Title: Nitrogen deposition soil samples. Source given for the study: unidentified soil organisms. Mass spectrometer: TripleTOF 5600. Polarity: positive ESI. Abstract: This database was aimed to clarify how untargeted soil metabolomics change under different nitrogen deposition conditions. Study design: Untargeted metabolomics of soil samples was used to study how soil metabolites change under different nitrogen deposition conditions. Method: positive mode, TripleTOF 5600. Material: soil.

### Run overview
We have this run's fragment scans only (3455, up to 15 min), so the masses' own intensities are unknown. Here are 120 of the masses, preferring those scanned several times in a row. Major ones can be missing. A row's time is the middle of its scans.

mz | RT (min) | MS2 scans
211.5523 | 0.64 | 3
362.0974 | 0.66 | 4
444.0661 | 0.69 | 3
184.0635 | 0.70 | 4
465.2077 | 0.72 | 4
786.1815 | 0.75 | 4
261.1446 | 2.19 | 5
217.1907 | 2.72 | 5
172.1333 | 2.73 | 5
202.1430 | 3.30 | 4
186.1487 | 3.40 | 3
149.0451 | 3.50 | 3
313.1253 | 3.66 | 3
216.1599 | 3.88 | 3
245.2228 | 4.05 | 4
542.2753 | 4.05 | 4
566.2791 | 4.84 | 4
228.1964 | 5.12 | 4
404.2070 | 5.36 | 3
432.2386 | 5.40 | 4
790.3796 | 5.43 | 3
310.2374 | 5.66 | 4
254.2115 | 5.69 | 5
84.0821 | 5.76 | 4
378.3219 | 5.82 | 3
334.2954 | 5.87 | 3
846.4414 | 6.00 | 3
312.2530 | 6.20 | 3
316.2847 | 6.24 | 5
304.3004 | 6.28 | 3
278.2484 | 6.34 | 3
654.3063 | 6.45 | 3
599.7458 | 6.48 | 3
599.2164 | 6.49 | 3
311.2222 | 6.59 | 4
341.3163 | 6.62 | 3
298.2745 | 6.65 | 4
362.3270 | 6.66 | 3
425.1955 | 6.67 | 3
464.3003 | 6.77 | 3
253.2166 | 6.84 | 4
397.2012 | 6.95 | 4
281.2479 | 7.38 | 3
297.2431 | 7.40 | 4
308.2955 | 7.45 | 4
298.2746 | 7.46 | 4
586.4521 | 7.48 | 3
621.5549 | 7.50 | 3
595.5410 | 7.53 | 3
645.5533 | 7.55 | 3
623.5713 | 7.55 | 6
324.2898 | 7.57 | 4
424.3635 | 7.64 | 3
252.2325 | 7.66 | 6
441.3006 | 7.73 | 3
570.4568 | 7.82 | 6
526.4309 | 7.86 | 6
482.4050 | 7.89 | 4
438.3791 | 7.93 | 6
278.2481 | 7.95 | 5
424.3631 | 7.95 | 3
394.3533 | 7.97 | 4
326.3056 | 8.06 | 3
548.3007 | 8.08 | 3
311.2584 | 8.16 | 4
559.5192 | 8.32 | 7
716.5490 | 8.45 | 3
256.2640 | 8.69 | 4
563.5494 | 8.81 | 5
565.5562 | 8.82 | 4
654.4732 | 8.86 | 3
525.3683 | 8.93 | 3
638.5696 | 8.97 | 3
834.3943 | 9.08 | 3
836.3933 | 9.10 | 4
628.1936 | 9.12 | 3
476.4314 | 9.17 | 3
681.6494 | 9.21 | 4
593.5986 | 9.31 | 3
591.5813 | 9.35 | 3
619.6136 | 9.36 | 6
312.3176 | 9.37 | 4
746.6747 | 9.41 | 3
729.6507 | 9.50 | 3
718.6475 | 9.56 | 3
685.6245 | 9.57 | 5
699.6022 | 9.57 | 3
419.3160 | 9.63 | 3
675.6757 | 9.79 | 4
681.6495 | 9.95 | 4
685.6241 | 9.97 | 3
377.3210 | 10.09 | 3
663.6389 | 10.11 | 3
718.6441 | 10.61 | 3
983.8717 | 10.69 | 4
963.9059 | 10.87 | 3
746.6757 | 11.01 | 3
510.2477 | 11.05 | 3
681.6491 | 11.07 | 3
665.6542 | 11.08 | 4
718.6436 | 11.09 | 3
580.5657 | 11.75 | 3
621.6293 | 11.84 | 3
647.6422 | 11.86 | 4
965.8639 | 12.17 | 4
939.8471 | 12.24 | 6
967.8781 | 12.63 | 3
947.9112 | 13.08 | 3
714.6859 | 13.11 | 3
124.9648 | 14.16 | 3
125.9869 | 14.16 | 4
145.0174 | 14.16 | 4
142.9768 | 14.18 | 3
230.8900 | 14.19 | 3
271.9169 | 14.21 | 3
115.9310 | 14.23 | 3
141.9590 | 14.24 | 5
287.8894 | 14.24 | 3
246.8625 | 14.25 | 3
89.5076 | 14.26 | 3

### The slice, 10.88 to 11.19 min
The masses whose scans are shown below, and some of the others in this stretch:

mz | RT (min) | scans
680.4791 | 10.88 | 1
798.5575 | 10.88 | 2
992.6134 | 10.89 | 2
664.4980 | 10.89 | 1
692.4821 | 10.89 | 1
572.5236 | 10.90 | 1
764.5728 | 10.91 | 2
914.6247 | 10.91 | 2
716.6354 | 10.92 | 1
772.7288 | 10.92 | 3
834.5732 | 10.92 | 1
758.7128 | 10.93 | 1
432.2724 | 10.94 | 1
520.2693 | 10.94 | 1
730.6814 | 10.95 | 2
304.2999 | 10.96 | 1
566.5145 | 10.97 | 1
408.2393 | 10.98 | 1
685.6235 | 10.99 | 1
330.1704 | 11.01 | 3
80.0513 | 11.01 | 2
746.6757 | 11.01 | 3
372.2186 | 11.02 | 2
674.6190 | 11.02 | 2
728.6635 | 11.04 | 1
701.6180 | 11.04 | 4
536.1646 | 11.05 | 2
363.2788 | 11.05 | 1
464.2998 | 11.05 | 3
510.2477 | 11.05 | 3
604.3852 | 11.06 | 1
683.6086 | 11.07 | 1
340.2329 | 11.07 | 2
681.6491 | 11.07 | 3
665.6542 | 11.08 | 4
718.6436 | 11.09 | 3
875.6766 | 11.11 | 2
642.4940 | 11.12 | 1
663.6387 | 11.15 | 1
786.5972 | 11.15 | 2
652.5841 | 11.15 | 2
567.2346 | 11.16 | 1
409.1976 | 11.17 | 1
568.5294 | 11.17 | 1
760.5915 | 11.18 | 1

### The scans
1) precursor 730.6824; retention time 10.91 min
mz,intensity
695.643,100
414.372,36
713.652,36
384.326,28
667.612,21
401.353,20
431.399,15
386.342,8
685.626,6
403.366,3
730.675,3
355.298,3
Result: Ranked ion formulas (unconfirmed): C46H88N3O3+ 0.75; C44H93NO4P+ 0.11. If C46H88N3O3+: assigned product ions: 713.652 C46H85N2O3+, 695.643 C46H83N2O2+, 685.626 C44H81N2O3+, 667.612 C44H79N2O2+, 431.399 C28H51N2O+, 401.353 C26H45N2O+. Precursor loses H2O + NH3 to 695.643.

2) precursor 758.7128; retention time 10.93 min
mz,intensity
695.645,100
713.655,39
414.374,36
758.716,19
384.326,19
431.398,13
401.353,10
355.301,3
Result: Ranked ion formulas (unconfirmed): C48H92N3O3+ 0.42. Precursor loses C2H7N to 713.655.

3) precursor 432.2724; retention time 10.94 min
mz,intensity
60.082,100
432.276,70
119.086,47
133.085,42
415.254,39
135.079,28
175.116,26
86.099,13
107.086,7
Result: Small ions: 119.086 C9H11+, 107.086 C8H11+, 60.082 C3H10N+.

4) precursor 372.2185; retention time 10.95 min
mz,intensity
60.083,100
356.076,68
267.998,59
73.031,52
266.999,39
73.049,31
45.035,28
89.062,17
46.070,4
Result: Ion formula probably C22H30NO4+. This ion alone may not settle the call. Some main peaks are unassigned, so the spectrum may be mixed.

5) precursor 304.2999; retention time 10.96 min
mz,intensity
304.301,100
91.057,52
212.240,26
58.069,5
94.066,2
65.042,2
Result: Composition C21H38N+; not identified further. A better scan would help confirm this.

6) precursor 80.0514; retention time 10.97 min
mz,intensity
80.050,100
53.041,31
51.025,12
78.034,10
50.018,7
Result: Composition C5H6N+; not identified further.

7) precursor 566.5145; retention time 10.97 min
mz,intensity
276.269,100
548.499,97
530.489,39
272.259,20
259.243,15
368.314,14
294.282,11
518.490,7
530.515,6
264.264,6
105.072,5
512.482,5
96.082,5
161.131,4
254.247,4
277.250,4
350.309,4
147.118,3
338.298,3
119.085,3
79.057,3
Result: C35H68NO4+; most likely C35H67NO4 as [M+H]+. No structure assigned. (p = 0.99). Class: Sphingolipids.
Peak assignments: 96.082 C6H10N+; 254.247 C16H32NO+; 259.243 C19H31+; 272.259 C16H34NO2+; 276.269 C19H34N+; 294.282 C19H36NO+; 368.314 C22H42NO3+ (C13H26O lost); 512.482 C35H62NO+ (3 H2O lost); 518.490 C34H64NO2+ (CH4O2 lost)

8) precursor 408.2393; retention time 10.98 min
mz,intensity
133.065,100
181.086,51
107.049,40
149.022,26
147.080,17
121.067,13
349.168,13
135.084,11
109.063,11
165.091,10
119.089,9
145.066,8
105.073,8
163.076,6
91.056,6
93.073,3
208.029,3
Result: C22H34NO6+; most likely C22H30O6 as [M+NH4]+. No structure assigned. (p = 0.98).
Peak assignments: 107.049 C7H7O+; 133.065 C9H9O+; 145.066 C10H9O+; 147.080 C10H11O+; 149.022 C8H5O3+; 163.076 C10H11O2+; 165.091 C10H13O2+; 181.086 C10H13O3+; 349.168 C19H25O6+ (C3H9N lost)

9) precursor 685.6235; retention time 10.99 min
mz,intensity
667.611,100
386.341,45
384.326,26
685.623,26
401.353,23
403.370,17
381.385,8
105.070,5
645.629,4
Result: C44H81N2O3+; most likely C44H80N2O3 as [M+H]+. No structure assigned. (p = 0.88).
Structure candidates for C44H80N2O3 [M+H]+, most likely first: CCCCCCCCCCCCCCCCCC(=O)NCc1cccc(CNC(=O)CCCCCCCCCCC(O)CCCCCC)c1, p=0.23; CCCCCCCCCCCCCCCCCC(=O)NCc1cccc(CNC(=O)CCCCCCCCCCCCCCCCCO)c1 (in silico), p=0.03; something else, p=0.74
Peak assignments: 105.070 C8H9+; 381.385 C24H49N2O+; 384.326 C26H42NO+; 386.341 C26H44NO+; 401.353 C26H45N2O+; 403.370 C26H47N2O+; 667.611 C44H79N2O2+ (H2O lost); 685.623 C44H81N2O3+ (precursor)

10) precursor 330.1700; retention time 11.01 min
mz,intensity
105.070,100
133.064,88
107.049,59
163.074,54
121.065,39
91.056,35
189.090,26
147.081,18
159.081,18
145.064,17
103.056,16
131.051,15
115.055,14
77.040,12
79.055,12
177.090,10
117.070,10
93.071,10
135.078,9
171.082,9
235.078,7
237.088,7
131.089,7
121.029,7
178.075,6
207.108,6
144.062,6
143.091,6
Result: [M+NH4]+ of C19H20O4; a weak lead is c1cc(OCC2CO2)ccc1Cc1ccc(OCC2CO2)cc1 or something close to it. (p = 0.56). Class: Benzene and substituted derivatives.
Structure candidates for C19H20O4 [M+NH4]+, most likely first: c1cc(OCC2CO2)ccc1Cc1ccc(OCC2CO2)cc1, p=0.30; c1ccc(OCC2CO2)c(Cc2ccccc2OCC2CO2)c1, p=0.12; c1ccc(OCC2CO2)c(Cc2ccc(OCC3CO3)cc2)c1, p=0.07; something else, p=0.51
Peak assignments: 77.040 C6H5+; 79.055 C6H7+; 91.056 C7H7+; 93.071 C7H9+; 105.070 C8H9+; 107.049 C7H7O+; 115.055 C9H7+; 117.070 C9H9+; 121.029 C7H5O2+; 121.065 C8H9O+; 133.064 C9H9O+ (C10H15NO3 lost); 145.064 C10H9O+ (C9H15NO3 lost); 147.081 C10H11O+ (C9H13NO3 lost); 159.081 C11H11O+ (C8H13NO3 lost); 163.074 C10H11O2+ (C9H13NO2 lost); 171.082 C12H11O+ (C7H13NO3 lost); 177.090 C11H13O2+ (C8H11NO2 lost); 235.078 C16H11O2+

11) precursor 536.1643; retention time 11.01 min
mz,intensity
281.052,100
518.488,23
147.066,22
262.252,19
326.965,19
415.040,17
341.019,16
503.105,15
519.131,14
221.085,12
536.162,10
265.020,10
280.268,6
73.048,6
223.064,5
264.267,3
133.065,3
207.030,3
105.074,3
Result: Likely siloxane background ion. (p = 0.95)

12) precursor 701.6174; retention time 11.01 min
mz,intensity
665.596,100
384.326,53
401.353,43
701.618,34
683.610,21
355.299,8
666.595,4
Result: [M+H]+ of C44H80N2O4; a weak lead is CCCCCCC(O)CCCCCCCCCCC(=O)NCc1cccc(CNC(=O)CCCCCCCCCCC(O)CCCCCC)c1 or something close to it. (p = 0.55).
Peak assignments: 384.326 C26H42NO+; 401.353 C26H45N2O+; 665.596 C44H77N2O2+ (2 H2O lost); 683.610 C44H79N2O3+ (H2O lost); 701.618 C44H81N2O4+ (precursor)

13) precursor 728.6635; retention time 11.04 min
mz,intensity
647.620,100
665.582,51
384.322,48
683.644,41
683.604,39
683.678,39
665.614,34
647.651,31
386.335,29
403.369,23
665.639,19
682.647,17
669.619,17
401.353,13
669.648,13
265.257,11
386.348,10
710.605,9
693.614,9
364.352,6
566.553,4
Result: Precursor loses CH3NO to 683.644, C2H7N to 683.604.

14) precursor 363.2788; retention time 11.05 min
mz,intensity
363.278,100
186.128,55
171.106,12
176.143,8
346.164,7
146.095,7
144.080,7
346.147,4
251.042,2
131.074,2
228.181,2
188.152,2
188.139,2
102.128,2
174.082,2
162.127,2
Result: C25H35N2+; most likely C25H34N2 as [M+H]+. No structure assigned. (p = 0.95).
Structure candidates for C25H34N2 [M+H]+, most likely first: Bis(2,6-diisopropylphenyl)carbodiimide, CC(C)c1cccc(C(C)C)c1N=C=Nc1c(C(C)C)cccc1C(C)C, p=0.19; something else, p=0.81
Peak assignments: 144.080 C10H10N+; 146.095 C10H12N+; 176.143 C12H18N+ (C13H17N lost); 186.128 C13H16N+ (C12H19N lost); 363.278 C25H35N2+ (precursor)

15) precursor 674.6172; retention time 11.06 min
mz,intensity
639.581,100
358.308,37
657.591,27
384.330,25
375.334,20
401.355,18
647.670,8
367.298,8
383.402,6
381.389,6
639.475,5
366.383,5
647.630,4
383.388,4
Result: Precursor loses NH3 to 657.591, H2O + NH3 to 639.581.

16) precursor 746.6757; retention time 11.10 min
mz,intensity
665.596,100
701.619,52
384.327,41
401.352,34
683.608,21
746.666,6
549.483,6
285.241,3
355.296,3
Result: Ranked ion formulas (unconfirmed): C46H88N3O4+ 0.12. Precursor loses C2H7N to 701.619.

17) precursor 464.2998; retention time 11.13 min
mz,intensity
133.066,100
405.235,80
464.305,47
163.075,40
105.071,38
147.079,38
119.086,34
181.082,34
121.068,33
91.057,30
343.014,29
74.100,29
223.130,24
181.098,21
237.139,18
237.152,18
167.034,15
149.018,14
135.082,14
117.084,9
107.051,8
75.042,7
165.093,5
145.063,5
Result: Small ions: 119.086 C9H11+, 105.071 C8H9+.

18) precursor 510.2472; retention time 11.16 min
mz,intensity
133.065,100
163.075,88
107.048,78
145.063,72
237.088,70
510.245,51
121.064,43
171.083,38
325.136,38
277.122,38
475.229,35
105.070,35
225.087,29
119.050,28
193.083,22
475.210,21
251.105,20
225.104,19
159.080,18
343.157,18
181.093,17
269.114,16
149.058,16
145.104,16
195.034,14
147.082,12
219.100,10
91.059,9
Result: C29H36NO7+; most likely C29H32O7 as [M+NH4]+. No structure assigned. (p = 0.83). Class: Benzene and substituted derivatives. A better scan would help confirm this.
Peak assignments: 105.070 C8H9+; 107.048 C7H7O+; 119.050 C8H7O+; 121.064 C8H9O+; 133.065 C9H9O+; 147.082 C10H11O+; 159.080 C11H11O+; 163.075 C10H11O2+; 219.100 C13H15O3+; 251.105 C17H15O2+; 277.122 C19H17O2+; 475.210 C29H31O6+ (H2O + NH3 lost); 510.245 C29H36NO7+ (precursor)

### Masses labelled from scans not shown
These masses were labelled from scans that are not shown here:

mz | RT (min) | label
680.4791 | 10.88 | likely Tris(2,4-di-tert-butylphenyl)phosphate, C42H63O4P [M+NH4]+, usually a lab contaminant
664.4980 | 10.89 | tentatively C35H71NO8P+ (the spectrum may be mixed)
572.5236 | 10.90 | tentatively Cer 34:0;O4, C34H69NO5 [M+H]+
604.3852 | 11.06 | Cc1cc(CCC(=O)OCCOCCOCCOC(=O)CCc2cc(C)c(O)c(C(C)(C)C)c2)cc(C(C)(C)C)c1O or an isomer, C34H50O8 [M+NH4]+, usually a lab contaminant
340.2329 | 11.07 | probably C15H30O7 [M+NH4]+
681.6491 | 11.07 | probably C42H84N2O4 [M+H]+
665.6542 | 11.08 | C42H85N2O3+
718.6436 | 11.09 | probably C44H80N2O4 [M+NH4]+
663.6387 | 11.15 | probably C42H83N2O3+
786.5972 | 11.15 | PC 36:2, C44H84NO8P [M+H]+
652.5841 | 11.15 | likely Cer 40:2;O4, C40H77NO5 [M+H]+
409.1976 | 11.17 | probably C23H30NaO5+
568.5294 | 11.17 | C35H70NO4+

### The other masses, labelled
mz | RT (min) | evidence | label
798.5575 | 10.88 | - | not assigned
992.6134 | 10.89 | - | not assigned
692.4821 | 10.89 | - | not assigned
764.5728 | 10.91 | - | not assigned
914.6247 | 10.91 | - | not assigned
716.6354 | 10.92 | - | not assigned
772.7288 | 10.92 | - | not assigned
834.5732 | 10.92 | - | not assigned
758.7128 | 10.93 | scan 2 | not assigned
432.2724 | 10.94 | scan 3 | not assigned
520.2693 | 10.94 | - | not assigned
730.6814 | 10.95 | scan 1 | not assigned
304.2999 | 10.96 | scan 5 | probably C21H38N+
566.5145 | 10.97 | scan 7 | probably C35H67NO4 [M+H]+
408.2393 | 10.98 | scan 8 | probably C22H30O6 [M+NH4]+
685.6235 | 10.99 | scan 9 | probably C44H80N2O3 [M+H]+
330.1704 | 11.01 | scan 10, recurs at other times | tentatively c1cc(OCC2CO2)ccc1Cc1ccc(OCC2CO2)cc1 or an isomer, C19H20O4 [M+NH4]+, usually a lab contaminant (perhaps background, or a peak's tail)
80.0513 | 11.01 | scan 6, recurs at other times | probably C5H6N+ (perhaps background, or a peak's tail)
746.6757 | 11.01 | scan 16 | not assigned
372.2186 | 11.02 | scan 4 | tentatively C22H30NO4+ (the spectrum may be mixed)
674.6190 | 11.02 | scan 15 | not assigned
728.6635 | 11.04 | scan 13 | not assigned
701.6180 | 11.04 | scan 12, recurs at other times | tentatively CCCCCCC(O)CCCCCCCCCCC(=O)NCc1cccc(CNC(=O)CCCCCCCCCCC(O)CCCCCC)c1 or an isomer, C44H80N2O4 [M+H]+, usually a lab contaminant (perhaps background, or a peak's tail)
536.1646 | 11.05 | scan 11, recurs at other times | probably a siloxane background ion (perhaps background, or a peak's tail)
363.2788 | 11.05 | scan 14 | probably C25H34N2 [M+H]+
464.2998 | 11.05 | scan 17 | not assigned
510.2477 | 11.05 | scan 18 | probably C29H32O7 [M+NH4]+
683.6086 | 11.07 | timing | probably [M+H-H2O]+ of the molecule that gives 718.6436 (C44H80N2O4)
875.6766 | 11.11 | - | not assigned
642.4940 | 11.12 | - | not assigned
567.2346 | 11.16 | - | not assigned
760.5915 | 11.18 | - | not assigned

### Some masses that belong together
- At 11.09 min, 2 masses probably come from one molecule, C44H80N2O4: 718.6436 [M+NH4]+ and 683.6086 [M+H-H2O]+.